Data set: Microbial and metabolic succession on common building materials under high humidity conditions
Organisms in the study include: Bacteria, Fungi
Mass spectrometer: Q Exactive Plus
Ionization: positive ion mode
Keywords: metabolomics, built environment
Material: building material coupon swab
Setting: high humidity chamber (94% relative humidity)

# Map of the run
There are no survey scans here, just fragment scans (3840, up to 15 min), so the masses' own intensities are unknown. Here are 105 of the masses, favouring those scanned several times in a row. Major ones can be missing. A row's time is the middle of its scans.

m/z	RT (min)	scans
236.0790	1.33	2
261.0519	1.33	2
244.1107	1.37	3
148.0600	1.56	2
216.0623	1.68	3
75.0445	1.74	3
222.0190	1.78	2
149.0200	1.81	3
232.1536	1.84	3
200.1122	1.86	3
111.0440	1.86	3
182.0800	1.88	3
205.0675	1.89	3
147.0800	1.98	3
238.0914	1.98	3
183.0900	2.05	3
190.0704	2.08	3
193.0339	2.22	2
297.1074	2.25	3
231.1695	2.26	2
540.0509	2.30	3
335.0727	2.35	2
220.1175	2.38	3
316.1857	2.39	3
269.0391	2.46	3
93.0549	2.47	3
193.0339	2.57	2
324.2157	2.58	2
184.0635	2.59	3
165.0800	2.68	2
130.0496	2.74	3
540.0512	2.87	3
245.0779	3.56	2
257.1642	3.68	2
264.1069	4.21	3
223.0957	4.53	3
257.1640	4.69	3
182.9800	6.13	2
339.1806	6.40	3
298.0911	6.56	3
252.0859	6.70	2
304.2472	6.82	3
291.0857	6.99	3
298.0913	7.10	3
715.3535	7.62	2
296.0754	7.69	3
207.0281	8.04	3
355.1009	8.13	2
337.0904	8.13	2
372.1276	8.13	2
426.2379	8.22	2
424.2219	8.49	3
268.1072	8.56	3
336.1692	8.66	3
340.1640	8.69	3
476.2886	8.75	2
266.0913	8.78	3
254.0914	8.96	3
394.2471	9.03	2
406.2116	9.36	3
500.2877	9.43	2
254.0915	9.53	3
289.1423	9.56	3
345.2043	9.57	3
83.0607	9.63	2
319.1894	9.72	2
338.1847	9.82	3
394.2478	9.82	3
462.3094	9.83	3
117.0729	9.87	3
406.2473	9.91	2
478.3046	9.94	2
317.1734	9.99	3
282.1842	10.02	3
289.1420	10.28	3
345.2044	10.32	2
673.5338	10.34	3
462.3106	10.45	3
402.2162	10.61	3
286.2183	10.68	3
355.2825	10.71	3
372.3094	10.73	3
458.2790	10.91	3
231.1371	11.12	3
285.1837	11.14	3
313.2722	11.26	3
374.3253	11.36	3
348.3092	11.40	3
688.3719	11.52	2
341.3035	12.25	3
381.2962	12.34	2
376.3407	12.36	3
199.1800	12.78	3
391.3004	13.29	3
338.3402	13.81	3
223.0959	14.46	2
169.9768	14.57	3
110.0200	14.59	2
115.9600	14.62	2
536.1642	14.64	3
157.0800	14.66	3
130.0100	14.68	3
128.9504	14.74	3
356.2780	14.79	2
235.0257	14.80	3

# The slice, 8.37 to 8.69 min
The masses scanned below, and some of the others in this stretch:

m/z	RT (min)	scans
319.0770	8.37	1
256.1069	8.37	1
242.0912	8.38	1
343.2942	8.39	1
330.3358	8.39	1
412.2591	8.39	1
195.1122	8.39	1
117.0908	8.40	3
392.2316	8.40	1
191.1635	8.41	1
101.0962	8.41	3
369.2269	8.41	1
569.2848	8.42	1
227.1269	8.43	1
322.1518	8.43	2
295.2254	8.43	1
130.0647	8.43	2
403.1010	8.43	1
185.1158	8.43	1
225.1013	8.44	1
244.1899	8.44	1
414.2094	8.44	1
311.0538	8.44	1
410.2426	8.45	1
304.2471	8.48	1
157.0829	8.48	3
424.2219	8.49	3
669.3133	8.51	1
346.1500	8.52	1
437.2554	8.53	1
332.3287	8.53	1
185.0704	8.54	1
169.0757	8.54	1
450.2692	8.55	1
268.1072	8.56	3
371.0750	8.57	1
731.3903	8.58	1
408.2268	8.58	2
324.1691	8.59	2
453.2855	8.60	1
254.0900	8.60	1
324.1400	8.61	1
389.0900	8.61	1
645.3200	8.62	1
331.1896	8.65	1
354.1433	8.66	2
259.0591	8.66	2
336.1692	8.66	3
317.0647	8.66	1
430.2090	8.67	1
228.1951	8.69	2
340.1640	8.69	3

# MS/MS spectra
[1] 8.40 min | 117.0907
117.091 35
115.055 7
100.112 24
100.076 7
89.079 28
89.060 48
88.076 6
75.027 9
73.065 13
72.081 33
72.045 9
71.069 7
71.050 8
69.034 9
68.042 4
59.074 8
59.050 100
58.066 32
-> Ion formula probably C6H13O2+.
Assigned peaks: 117.091 = C6H13O2+ (precursor) | 89.060 = C4H9O2+ loss of C2H4 | 73.065 = C4H9O+ loss of C2H4O | 71.050 = C4H7O+ loss of C2H6O | 69.034 = C4H5O+ | 59.050 = C3H7O+ loss of C3H6O

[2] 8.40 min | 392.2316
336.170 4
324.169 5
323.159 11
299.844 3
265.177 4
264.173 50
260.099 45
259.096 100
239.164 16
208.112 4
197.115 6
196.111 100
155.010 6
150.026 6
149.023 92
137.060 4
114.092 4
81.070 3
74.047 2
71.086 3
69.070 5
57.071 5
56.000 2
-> Ion C24H30N3O2+, likely [M+H]+ of C24H29N3O2; structure open.
Assigned peaks: 264.173 = C19H22N+ | 196.111 = C14H14N+ | 137.060 = C8H9O2+ | 69.070 = C5H9+ | 57.071 = C4H9+

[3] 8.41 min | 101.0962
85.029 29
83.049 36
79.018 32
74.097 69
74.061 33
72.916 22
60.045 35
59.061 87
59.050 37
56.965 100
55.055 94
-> Ion formula probably C6H13O+. A better scan would help confirm this. Some main peaks are unassigned, so the spectrum may be mixed.

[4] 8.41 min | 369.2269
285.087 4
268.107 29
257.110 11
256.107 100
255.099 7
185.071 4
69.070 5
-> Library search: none. Formula candidates: C21H29N4O2+, score 0.77. If right, neutral C21H28N4O2, [M+H]+. Assuming C21H29N4O2+: assigned product ions: 268.107 C15H14N3O2+, 256.107 C14H14N3O2+, 185.071 C11H9N2O+, 69.070 C5H9+.

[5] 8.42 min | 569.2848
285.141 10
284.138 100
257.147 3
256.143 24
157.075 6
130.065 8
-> Tentatively Eurocristatine, CC(C)C1NC(=O)C2CC3(C45CC6C(=O)NC(C(C)C)C(=O)N6C4Nc4ccccc45)c4ccccc4NC3N2C1=O or a related isomer (C32H36N6O4, [M+H]+). Likely class: Indoles and derivatives.
Assigned peaks: 256.143 = C15H18N3O+ | 157.075 = C10H9N2+ | 130.065 = C9H8N+

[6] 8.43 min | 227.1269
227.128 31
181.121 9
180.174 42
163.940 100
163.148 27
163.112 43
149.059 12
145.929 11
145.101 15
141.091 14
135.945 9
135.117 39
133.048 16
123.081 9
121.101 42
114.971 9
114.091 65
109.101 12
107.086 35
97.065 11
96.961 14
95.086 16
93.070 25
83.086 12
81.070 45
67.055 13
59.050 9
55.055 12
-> Ion formula probably C12H19O4+.
Assigned peaks: 227.128 = C12H19O4+ (precursor) | 163.112 = C11H15O+ loss of CH2O2 + H2O | 149.059 = C9H9O2+ | 145.101 = C11H13+ | 141.091 = C8H13O2+ loss of C4H6O2 | 135.117 = C10H15+ loss of C2H4O4 | 123.081 = C8H11O+ | 121.101 = C9H13+ | 109.101 = C8H13+ | 107.086 = C8H11+ | 97.065 = C6H9O+ | 95.086 = C7H11+ | 93.070 = C7H9+ | 83.086 = C6H11+ | 81.070 = C6H9+ | 67.055 = C5H7+ | 59.050 = C3H7O+ | 55.055 = C4H7+

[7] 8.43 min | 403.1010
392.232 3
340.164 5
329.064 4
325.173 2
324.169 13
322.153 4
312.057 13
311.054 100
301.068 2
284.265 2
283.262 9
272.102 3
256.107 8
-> Ion C20H19O9+, likely [M+H]+ of C20H18O9; structure open.
Ranked candidates for C20H18O9 [M+H]+: Variecolorquinone A, COc1cc(O)cc2c1C(=O)c1c(cc(C)c(C(=O)OCC(O)CO)c1O)C2=O: 12% | not listed: 88%
Assigned peaks: 311.054 = C17H11O6+ loss of C3H8O3

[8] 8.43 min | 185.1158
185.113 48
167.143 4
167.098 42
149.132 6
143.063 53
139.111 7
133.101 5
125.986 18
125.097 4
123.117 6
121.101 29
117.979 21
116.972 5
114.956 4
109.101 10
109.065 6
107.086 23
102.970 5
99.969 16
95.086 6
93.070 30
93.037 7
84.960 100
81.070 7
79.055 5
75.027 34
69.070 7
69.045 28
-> Ion formula C10H17O3+; adduct and structure open. A better scan would help confirm this. Some main peaks are unassigned, so the spectrum may be mixed.

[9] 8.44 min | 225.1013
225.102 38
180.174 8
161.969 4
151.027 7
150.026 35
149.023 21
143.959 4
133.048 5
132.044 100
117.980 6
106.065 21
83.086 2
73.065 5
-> Ion formula C14H13N2O+; adduct and structure open.
Assigned peaks: 225.102 = C14H13N2O+ (precursor) | 132.044 = C8H6NO+ loss of C6H7N | 106.065 = C7H8N+

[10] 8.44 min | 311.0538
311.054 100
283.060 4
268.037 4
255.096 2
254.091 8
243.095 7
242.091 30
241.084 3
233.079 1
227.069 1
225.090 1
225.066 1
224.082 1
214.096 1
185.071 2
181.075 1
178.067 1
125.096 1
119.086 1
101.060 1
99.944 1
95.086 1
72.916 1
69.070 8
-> Ion formula probably C17H11O6+. This ion alone may not settle the call.

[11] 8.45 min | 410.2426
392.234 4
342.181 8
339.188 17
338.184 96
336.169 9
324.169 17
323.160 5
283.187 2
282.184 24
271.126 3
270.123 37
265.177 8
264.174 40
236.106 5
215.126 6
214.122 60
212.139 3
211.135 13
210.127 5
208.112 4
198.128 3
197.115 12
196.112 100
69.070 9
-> Ion C24H32N3O3+, likely [M+H]+ of C24H31N3O3; structure open.
Assigned peaks: 342.181 = C19H24N3O3+ loss of C5H8 | 336.169 = C20H22N3O2+ loss of C4H10O | 324.169 = C19H22N3O2+ loss of C5H10O | 282.184 = C19H24NO+ | 270.123 = C15H16N3O2+ | 264.174 = C19H22N+ | 236.106 = C16H14NO+ | 214.122 = C14H16NO+ | 211.135 = C15H17N+• | 208.112 = C15H14N+ | 196.112 = C14H14N+ | 69.070 = C5H9+

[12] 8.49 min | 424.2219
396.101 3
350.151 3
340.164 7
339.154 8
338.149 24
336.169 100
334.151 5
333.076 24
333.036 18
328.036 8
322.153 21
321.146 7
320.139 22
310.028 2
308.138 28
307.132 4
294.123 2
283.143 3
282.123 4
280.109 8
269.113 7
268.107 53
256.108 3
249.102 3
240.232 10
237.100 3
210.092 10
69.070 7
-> Ion C24H30N3O4+, likely [M+H]+ of C24H29N3O4; structure open.
Assigned peaks: 340.164 = C19H22N3O3+ loss of C5H8O | 338.149 = C19H20N3O3+ loss of C5H10O | 322.153 = C19H20N3O2+ | 320.139 = C19H18N3O2+ | 308.138 = C18H18N3O2+ | 280.109 = C16H14N3O2+ | 268.107 = C15H14N3O2+ | 210.092 = C14H12NO+ | 69.070 = C5H9+

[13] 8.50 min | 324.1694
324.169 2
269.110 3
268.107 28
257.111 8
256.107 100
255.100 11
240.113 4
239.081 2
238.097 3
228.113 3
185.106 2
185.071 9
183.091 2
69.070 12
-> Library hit: neoechinulin A; C19H21N3O2; [M+H]+; C=CC(C)(C)c1[nH]c2ccccc2c1C=C1NC(=O)C(C)NC1=O. Alternative with the same formula: C=CC(C)(C)c1[nH]c2ccccc2c1Cc1[nH]c(=O)c(C)nc1O. Compound class: Carboxylic acids and derivatives.
Assigned peaks: 324.169 = C19H22N3O2+ (precursor) | 268.107 = C15H14N3O2+ loss of C4H8 | 256.107 = C14H14N3O2+ loss of C5H8 | 255.100 = C14H13N3O2+• | 240.113 = C14H14N3O+ loss of C5H8O | 239.081 = C14H11N2O2+ loss of C5H11N | 238.097 = C14H12N3O+ loss of C5H10O | 228.113 = C13H14N3O+ loss of C6H8O | 185.071 = C11H9N2O+ | 183.091 = C12H11N2+ | 69.070 = C5H9+

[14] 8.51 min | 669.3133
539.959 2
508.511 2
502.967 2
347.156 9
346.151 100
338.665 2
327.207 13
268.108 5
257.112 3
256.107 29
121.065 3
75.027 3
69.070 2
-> Likely neoechinulin A, C=CC(C)(C)c1[nH]c2ccccc2c1C=C1NC(=O)C(C)NC1=O (C19H21N3O2, [2M+Na]+). Likely class: Carboxylic acids and derivatives. This ion alone may not settle the call.
Assigned peaks: 268.108 = C15H14N3O2+ | 256.107 = C14H14N3O2+ from *c1[nH]c2ccccc2c1C=C1NC(=O)C(C)NC1=O

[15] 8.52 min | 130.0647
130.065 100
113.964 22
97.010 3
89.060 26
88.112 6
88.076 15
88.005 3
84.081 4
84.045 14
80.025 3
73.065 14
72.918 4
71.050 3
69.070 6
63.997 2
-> Ion formula probably C9H8N+. The call may need more than this one scan.

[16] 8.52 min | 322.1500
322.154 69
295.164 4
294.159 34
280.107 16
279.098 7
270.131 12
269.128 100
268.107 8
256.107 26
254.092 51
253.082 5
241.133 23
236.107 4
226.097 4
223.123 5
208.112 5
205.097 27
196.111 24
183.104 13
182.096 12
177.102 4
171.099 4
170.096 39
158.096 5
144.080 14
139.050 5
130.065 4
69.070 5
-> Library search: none. No confident formula.

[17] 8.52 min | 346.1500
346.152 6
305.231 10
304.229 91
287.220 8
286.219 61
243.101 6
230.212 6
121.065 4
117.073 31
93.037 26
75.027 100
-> Comes out with scan 13, and together they fit one molecule, C19H21N3O2, as [M+H]+ there and [M+Na]+ here. That would make the ion C19H21N3NaO2+.

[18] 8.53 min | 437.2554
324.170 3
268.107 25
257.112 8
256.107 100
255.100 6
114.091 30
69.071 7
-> Ion formula probably C20H38NO9+. What was isolated is the M+1 isotope of that ion.

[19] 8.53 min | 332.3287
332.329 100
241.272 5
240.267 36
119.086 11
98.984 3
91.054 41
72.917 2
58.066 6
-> [M]+ of C23H42N: Benzyl-dimethyl-tetradecylammonium, CCCCCCCCCCCCCC[N+](C)(C)Cc1ccccc1, or an isomer much like it. Likely class: Benzene and substituted derivatives.
Assigned peaks: 332.329 = C23H42N+ (precursor) | 119.086 = C9H11+ | 91.054 = C7H7+ | 58.066 = C3H8N+

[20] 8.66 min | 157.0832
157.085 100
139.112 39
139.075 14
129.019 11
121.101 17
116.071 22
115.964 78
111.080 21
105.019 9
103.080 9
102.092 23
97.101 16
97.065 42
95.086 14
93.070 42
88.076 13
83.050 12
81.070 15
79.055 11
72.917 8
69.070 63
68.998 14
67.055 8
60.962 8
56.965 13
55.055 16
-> Ion formula probably C6H14NaO3+. This ion alone may not settle the call.

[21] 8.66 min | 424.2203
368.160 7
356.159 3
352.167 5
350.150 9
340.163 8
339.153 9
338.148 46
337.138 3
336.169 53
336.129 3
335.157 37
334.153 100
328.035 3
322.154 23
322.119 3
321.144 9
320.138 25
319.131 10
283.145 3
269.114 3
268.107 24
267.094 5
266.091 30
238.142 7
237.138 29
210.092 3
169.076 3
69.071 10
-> Ion C24H30N3O4+, likely [M+H]+ of C24H29N3O4; structure open. A better scan would help confirm this.
Assigned peaks: 368.160 = C20H22N3O4+ loss of C4H8 | 352.167 = C20H22N3O3+ loss of C4H8O | 350.150 = C20H20N3O3+ loss of C4H10O | 336.169 = C20H22N3O2+ loss of C4H8O2 | 334.153 = C20H20N3O2+ loss of C4H10O2 | 322.154 = C19H20N3O2+ | 320.138 = C19H18N3O2+ | 268.107 = C15H14N3O2+ | 266.091 = C15H12N3O2+ | 237.138 = C16H17N2+ | 69.071 = C5H9+

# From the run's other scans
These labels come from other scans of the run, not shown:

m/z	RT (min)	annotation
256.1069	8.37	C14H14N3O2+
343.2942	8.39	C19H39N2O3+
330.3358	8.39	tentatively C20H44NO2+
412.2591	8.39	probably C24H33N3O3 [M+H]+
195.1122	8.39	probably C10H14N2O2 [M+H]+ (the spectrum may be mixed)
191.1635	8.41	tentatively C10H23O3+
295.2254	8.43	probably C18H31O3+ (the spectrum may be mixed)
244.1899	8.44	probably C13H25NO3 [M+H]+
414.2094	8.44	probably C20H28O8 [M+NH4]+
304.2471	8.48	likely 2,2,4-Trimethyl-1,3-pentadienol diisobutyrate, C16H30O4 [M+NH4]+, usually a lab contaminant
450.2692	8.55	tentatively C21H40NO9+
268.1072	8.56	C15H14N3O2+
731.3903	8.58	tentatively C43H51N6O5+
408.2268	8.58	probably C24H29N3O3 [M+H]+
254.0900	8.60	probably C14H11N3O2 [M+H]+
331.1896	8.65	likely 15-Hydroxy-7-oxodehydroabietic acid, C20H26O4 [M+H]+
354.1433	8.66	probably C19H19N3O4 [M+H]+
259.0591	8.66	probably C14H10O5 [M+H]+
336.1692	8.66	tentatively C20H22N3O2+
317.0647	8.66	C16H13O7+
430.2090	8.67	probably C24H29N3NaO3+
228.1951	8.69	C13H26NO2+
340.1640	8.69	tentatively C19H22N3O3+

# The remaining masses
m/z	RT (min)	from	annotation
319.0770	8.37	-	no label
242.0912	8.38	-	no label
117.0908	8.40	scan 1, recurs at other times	tentatively C6H13O2+ (perhaps background, or a peak's tail)
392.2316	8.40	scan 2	probably C24H29N3O2 [M+H]+
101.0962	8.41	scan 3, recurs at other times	tentatively C6H13O+ (the spectrum may be mixed) (perhaps background, or a peak's tail)
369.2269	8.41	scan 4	no label
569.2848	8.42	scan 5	tentatively Eurocristatine or an isomer, C32H36N6O4 [M+H]+
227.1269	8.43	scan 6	tentatively C12H19O4+
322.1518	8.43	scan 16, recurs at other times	no label (perhaps background, or a peak's tail)
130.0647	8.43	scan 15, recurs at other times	tentatively C9H8N+ (perhaps background, or a peak's tail)
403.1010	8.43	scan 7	probably C20H18O9 [M+H]+
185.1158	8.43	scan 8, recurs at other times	probably C10H17O3+ (the spectrum may be mixed) (perhaps background, or a peak's tail)
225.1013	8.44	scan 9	C14H13N2O+
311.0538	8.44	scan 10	tentatively C17H11O6+
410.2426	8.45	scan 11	probably C24H31N3O3 [M+H]+
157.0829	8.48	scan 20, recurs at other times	tentatively C6H14NaO3+ (perhaps background, or a peak's tail)
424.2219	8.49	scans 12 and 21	probably C24H29N3O4 [M+H]+
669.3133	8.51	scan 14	likely neoechinulin A, C19H21N3O2 [2M+Na]+
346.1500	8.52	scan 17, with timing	probably [M+Na]+ of the molecule that gives 324.1691 (putatively neoechinulin A or an isomer)
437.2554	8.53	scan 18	perhaps an isotope peak of C20H38NO9+
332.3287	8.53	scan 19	Benzyl-dimethyl-tetradecylammonium or an isomer, C23H42N [M]+, usually a lab contaminant
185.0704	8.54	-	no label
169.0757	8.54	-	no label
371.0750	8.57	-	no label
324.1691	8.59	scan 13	putatively neoechinulin A or an isomer, C19H21N3O2 [M+H]+
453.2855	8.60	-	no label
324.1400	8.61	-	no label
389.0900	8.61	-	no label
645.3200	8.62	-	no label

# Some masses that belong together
- At 8.59 min, 2 masses probably come from one molecule, putatively neoechinulin A or an isomer (C19H21N3O2): 324.1691 [M+H]+ and 346.1500 [M+Na]+.